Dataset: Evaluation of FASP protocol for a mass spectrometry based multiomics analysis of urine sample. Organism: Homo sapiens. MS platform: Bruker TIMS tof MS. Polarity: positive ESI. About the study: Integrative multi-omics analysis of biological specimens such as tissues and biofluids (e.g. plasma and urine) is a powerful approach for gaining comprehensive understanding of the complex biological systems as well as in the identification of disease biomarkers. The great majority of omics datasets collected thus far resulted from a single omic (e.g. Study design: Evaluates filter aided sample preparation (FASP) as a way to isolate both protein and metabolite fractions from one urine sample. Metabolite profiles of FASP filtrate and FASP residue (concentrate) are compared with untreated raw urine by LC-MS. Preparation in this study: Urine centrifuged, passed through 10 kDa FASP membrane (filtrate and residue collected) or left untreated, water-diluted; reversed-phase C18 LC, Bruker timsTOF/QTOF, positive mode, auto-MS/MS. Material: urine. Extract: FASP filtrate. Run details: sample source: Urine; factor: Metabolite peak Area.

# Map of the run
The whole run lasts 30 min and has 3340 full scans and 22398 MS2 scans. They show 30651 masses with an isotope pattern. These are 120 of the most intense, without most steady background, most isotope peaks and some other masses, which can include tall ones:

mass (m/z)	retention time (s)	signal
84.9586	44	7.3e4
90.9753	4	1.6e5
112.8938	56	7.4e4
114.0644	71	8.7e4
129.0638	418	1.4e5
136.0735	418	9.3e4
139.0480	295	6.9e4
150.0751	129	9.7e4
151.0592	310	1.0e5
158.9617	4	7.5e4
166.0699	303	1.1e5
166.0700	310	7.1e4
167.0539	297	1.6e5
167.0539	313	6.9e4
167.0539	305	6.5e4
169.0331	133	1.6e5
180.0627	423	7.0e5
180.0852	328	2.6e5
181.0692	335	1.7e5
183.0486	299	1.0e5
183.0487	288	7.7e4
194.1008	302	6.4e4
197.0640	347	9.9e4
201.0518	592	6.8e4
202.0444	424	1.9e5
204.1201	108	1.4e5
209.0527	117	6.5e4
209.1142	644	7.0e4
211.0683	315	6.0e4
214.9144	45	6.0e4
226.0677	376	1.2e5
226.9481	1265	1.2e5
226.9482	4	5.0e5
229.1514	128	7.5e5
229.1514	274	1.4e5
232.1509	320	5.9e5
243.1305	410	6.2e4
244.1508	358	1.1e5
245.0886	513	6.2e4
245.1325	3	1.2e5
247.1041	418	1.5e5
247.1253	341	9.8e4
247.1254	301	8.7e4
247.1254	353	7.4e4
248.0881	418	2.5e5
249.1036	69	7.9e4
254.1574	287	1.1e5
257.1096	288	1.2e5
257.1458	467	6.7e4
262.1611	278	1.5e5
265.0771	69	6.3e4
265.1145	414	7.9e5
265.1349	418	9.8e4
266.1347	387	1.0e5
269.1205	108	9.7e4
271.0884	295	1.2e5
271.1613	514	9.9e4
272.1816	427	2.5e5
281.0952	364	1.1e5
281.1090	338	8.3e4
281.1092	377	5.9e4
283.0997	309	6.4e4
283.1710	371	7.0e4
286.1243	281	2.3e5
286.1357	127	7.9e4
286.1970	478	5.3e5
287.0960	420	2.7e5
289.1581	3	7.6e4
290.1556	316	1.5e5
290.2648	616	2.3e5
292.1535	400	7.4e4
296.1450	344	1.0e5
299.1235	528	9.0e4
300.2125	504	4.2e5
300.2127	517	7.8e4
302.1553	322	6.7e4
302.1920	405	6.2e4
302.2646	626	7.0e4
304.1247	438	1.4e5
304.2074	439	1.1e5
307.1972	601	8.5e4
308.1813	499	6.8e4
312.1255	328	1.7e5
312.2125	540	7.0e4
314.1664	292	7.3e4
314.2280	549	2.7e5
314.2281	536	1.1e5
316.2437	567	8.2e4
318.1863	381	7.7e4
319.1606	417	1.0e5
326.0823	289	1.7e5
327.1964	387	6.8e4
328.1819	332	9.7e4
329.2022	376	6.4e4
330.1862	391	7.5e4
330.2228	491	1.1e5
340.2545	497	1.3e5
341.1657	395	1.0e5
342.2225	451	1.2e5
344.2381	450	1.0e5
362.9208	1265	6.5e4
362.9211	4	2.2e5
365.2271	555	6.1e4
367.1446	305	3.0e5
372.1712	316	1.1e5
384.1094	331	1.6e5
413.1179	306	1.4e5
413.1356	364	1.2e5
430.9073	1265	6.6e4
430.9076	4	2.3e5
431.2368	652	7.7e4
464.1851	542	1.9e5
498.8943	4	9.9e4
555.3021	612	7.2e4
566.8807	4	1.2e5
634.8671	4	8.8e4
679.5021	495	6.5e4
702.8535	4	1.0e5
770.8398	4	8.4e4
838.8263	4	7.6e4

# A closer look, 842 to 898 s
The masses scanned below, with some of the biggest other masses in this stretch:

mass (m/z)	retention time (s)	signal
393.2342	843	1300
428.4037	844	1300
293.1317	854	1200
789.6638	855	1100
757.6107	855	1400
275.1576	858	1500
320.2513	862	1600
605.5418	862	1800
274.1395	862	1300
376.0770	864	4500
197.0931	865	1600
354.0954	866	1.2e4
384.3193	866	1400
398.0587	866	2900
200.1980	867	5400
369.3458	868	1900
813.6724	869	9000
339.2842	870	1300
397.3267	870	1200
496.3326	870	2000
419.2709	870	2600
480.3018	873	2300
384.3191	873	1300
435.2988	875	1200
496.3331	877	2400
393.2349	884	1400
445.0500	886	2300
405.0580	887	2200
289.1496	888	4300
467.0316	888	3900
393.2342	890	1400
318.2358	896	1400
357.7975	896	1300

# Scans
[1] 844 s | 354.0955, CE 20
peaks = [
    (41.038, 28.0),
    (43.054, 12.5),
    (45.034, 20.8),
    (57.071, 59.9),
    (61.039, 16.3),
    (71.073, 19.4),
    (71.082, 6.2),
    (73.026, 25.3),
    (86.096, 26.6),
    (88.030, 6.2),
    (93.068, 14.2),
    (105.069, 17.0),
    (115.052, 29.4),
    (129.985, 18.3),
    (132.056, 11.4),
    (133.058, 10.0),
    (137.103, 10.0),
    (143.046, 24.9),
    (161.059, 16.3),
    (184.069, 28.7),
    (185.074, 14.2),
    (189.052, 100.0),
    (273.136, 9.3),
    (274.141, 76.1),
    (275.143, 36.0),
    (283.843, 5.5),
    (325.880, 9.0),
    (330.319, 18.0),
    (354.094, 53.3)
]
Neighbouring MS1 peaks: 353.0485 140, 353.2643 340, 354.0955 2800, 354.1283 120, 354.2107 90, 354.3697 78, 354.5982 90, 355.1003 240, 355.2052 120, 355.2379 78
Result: Losses from the precursor: SO3 to 274.141. By mass alone: 86.096 C5H12N+, 57.071 C4H9+, 45.034 C2H5O+, 43.054 C3H7+, 41.038 C3H5+. Possible markers: 86.096 (leucine or isoleucine immonium). Candidate ion formulas, none certain: C11H20N3O8S+ 0.09.

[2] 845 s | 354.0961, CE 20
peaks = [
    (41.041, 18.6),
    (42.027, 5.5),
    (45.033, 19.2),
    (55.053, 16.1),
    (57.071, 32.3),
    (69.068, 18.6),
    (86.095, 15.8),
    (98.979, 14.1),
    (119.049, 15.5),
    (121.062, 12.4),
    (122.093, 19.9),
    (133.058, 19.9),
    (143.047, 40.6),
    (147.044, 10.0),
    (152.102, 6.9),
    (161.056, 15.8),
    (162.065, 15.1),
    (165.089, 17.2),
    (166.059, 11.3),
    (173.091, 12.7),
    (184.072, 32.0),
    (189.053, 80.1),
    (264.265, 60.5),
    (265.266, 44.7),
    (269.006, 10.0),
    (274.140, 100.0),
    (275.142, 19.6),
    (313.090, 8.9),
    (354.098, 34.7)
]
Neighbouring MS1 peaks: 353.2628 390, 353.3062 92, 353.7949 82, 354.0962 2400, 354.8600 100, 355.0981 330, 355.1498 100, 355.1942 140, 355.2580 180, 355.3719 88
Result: Losses from the precursor: SO3 to 274.140. By mass alone: 86.095 C5H12N+, 69.068 C5H9+, 57.071 C4H9+, 55.053 C4H7+, 45.033 C2H5O+.

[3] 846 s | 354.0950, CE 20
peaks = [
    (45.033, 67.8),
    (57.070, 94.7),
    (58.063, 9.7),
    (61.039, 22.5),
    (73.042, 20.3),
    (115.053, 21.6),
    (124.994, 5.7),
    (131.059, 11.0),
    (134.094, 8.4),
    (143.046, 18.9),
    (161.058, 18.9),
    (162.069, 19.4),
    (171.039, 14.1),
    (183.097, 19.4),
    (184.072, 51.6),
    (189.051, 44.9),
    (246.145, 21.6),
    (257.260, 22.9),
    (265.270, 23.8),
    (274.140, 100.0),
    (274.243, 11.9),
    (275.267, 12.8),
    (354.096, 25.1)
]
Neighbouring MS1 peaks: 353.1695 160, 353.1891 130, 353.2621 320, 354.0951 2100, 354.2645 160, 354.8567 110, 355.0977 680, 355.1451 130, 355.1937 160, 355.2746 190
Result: Losses from the precursor: SO3 to 274.140. By mass alone: 58.063 C3H8N+, 57.070 C4H9+, 45.033 C2H5O+.

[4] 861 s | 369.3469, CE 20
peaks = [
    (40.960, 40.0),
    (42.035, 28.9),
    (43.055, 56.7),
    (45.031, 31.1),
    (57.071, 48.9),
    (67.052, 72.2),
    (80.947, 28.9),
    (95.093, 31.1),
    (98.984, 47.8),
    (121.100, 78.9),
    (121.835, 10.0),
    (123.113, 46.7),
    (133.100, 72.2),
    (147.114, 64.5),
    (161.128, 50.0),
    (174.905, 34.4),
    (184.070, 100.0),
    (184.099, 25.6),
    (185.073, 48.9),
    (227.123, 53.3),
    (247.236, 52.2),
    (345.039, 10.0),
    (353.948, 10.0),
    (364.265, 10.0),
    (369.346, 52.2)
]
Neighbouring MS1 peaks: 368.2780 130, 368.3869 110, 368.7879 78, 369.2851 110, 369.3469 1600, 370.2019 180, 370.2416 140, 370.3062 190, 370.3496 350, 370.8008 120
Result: By mass alone: 57.071 C4H9+, 43.055 C3H7+, 42.035 C2H4N+.

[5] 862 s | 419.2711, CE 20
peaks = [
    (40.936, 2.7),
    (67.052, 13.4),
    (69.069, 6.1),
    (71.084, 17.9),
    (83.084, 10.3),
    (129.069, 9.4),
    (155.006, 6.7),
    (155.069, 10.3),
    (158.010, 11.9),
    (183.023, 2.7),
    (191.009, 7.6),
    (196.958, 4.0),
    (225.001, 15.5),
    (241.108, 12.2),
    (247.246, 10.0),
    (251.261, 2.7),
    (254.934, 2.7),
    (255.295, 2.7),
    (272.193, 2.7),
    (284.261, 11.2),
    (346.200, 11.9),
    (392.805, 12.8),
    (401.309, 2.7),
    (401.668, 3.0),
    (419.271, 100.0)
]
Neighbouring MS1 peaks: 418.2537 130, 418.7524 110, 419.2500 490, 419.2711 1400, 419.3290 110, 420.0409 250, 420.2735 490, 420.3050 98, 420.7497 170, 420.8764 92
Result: By mass alone: 83.084 C6H11+, 71.084 C5H11+, 69.069 C5H9+.

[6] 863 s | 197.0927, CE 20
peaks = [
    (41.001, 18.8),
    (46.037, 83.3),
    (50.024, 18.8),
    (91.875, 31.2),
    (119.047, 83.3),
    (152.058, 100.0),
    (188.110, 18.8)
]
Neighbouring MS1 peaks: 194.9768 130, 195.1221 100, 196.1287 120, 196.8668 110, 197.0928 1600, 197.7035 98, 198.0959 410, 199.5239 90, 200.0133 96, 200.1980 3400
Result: Losses from the precursor: C6H6 to 119.047. Tentative composition C14H13O+. A better scan would help confirm this. Some main peaks are unassigned, so the spectrum may be mixed.

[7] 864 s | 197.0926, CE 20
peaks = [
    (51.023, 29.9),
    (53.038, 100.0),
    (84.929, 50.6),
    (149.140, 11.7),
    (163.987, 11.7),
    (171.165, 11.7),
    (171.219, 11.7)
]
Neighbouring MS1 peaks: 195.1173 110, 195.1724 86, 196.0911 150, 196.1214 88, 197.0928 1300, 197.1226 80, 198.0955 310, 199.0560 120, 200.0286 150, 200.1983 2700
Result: Ion C14H13O+, likely [M+H]+ of C14H12O; structure open. A better scan would help confirm this. Confidence 0.82.
Ranked candidates for C14H12O [M+H]+: stilbene oxide, c1ccc(C2OC2c2ccccc2)cc1: 28%; 1,2-Diphenylethanone, O=C(Cc1ccccc1)c1ccccc1: 5%; 4-Methylbenzophenone, Cc1ccc(C(=O)c2ccccc2)cc1: 3%; not listed: 64%

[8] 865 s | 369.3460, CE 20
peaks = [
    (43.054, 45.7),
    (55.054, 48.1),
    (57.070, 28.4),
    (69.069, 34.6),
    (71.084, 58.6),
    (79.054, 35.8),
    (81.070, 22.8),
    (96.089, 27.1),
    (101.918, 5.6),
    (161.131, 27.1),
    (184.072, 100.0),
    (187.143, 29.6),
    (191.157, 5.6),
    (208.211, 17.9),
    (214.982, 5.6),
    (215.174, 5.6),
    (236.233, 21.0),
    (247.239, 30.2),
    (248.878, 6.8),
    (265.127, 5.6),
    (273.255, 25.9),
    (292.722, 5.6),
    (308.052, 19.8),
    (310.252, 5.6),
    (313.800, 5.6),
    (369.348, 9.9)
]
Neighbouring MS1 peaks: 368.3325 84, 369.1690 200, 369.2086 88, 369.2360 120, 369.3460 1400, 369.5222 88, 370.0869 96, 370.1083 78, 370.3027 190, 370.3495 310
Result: By mass alone: 71.084 C5H11+, 69.069 C5H9+, 57.070 C4H9+, 55.054 C4H7+, 43.054 C3H7+.

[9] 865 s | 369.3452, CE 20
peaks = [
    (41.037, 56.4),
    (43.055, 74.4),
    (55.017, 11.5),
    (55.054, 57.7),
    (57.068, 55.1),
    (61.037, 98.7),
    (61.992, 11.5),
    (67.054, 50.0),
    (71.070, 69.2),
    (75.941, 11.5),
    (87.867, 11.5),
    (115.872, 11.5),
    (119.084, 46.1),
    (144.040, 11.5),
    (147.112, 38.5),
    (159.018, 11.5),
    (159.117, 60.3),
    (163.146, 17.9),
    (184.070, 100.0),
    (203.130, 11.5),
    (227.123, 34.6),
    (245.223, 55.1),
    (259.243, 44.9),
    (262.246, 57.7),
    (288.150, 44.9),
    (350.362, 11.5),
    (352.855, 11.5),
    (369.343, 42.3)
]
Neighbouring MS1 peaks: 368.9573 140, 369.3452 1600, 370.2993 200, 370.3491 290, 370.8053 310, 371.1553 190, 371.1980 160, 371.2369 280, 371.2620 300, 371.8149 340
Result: By mass alone: 57.068 C4H9+, 55.054 C4H7+, 55.017 C3H3O+, 43.055 C3H7+, 41.037 C3H5+.

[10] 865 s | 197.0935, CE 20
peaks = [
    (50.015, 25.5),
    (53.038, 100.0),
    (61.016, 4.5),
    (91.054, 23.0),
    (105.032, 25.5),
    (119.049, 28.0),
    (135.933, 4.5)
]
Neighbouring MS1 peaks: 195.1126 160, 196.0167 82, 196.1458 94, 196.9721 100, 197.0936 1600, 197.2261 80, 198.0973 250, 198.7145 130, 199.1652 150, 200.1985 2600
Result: Losses from the precursor: C6H6 to 119.049. Ion C14H13O+, likely [M+H]+ of C14H12O; structure open. Confidence 0.88.

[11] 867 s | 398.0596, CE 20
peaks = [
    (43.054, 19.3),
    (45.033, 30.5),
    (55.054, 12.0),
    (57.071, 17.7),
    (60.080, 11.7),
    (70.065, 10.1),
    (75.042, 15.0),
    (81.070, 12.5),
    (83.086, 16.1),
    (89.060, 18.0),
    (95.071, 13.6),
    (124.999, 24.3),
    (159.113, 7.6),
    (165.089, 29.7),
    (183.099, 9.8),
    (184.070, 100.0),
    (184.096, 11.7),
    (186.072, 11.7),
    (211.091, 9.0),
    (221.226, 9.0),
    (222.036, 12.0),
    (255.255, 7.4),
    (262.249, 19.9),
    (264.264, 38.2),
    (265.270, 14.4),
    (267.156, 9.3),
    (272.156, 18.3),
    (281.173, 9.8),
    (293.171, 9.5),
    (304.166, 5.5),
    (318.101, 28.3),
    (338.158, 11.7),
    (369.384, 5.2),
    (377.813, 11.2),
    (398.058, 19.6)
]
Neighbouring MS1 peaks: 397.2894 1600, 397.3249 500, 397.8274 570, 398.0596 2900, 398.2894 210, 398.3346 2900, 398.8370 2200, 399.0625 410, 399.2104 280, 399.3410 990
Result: By mass alone: 89.060 C4H9O2+, 83.086 C6H11+, 57.071 C4H9+, 45.033 C2H5O+, 43.054 C3H7+. Possible markers: 89.060 (polyethylene glycol unit). The spectrum may be mixed.

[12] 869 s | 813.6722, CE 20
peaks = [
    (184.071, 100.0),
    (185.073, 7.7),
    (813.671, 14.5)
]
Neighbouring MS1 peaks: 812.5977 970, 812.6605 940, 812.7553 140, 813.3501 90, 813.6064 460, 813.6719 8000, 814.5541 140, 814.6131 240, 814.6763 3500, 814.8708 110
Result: Probably SM 42:2;O2, C47H93N2O6P, as [M+H]+. A better scan would help confirm this. Confidence 0.88.

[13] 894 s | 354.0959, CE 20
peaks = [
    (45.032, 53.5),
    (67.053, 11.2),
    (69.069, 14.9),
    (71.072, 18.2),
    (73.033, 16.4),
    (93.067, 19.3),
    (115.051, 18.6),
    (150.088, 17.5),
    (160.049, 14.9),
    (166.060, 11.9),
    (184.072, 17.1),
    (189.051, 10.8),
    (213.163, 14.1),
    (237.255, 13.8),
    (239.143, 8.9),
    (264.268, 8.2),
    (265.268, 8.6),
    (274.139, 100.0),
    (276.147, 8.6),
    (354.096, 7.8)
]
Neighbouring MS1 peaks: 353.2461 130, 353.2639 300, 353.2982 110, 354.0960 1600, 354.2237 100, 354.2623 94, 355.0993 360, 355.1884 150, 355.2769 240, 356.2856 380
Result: Losses from the precursor: SO3 to 274.139. Composition C16H20NO6S+; not identified further. A better scan would help confirm this. Some main peaks are unassigned, so the spectrum may be mixed.

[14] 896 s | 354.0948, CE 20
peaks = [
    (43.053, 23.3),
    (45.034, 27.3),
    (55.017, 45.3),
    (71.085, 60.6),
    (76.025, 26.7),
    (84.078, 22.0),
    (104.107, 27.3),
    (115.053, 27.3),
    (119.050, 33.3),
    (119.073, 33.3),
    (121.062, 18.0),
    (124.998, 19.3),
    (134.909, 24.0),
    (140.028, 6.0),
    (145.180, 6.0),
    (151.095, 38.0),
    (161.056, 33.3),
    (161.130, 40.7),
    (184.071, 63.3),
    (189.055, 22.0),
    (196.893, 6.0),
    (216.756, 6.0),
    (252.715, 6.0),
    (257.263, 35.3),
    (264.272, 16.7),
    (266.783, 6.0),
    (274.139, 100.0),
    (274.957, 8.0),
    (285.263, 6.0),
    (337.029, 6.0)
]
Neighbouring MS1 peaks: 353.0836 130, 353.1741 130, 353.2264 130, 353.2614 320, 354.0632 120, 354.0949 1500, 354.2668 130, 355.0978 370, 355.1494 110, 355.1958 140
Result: Losses from the precursor: SO3 to 274.139. By mass alone: 104.107 C5H14NO+, 71.085 C5H11+, 55.017 C3H3O+, 45.034 C2H5O+, 43.053 C3H7+. Possible markers: 104.107 (choline). Candidate ion formulas, none certain: C11H20N3O8S+ 0.11.

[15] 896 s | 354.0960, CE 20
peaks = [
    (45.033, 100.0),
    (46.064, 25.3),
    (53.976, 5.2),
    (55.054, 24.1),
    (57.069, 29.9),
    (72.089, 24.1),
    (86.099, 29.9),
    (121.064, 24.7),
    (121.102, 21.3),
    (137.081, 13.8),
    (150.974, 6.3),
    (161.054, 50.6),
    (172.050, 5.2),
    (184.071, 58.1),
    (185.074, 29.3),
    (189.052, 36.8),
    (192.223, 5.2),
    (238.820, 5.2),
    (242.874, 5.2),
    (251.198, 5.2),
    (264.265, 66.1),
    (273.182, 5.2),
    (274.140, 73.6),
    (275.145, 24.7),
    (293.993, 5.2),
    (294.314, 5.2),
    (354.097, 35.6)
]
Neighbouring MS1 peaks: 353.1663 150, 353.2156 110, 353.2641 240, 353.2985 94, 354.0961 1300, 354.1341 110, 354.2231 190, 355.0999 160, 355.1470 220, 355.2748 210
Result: Losses from the precursor: SO3 to 274.140. By mass alone: 121.102 C9H13+, 57.069 C4H9+, 55.054 C4H7+, 46.064 C2H8N+, 45.033 C2H5O+.

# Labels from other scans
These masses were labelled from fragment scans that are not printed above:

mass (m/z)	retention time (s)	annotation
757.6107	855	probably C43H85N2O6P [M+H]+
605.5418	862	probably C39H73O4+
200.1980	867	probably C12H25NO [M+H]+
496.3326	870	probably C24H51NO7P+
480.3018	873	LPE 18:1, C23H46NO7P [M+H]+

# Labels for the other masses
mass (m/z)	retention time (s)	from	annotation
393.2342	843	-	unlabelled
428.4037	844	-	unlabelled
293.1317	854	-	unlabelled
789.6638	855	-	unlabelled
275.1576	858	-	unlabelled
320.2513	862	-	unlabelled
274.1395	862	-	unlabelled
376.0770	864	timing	probably [M+Na]+ of the molecule that gives 354.0954 (C16H19NO6S)
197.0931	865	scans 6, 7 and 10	probably C14H12O [M+H]+
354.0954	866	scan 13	probably C16H20NO6S+ (the spectrum may be mixed), which with 376.0770 and 398.0587 fits [M+H]+ of C16H19NO6S
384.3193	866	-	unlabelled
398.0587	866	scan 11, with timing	probably [M+2Na-H]+ of the molecule that gives 354.0954 (C16H19NO6S)
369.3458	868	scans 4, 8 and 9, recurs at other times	unlabelled (perhaps background, or a peak's tail)
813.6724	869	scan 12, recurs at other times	likely SM 42:2;O2, C47H93N2O6P [M+H]+ (perhaps background, or a peak's tail)
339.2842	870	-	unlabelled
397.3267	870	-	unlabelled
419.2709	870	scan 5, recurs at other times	unlabelled (perhaps background, or a peak's tail)
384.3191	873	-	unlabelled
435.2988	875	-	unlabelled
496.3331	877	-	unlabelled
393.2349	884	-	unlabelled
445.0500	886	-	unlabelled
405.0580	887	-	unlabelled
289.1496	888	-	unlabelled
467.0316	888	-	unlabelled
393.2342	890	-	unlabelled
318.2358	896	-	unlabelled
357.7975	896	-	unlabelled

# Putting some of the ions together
- At 866 s, 3 masses probably come from one molecule, C16H19NO6S: 354.0954 [M+H]+, 376.0770 [M+Na]+ and 398.0587 [M+2Na-H]+.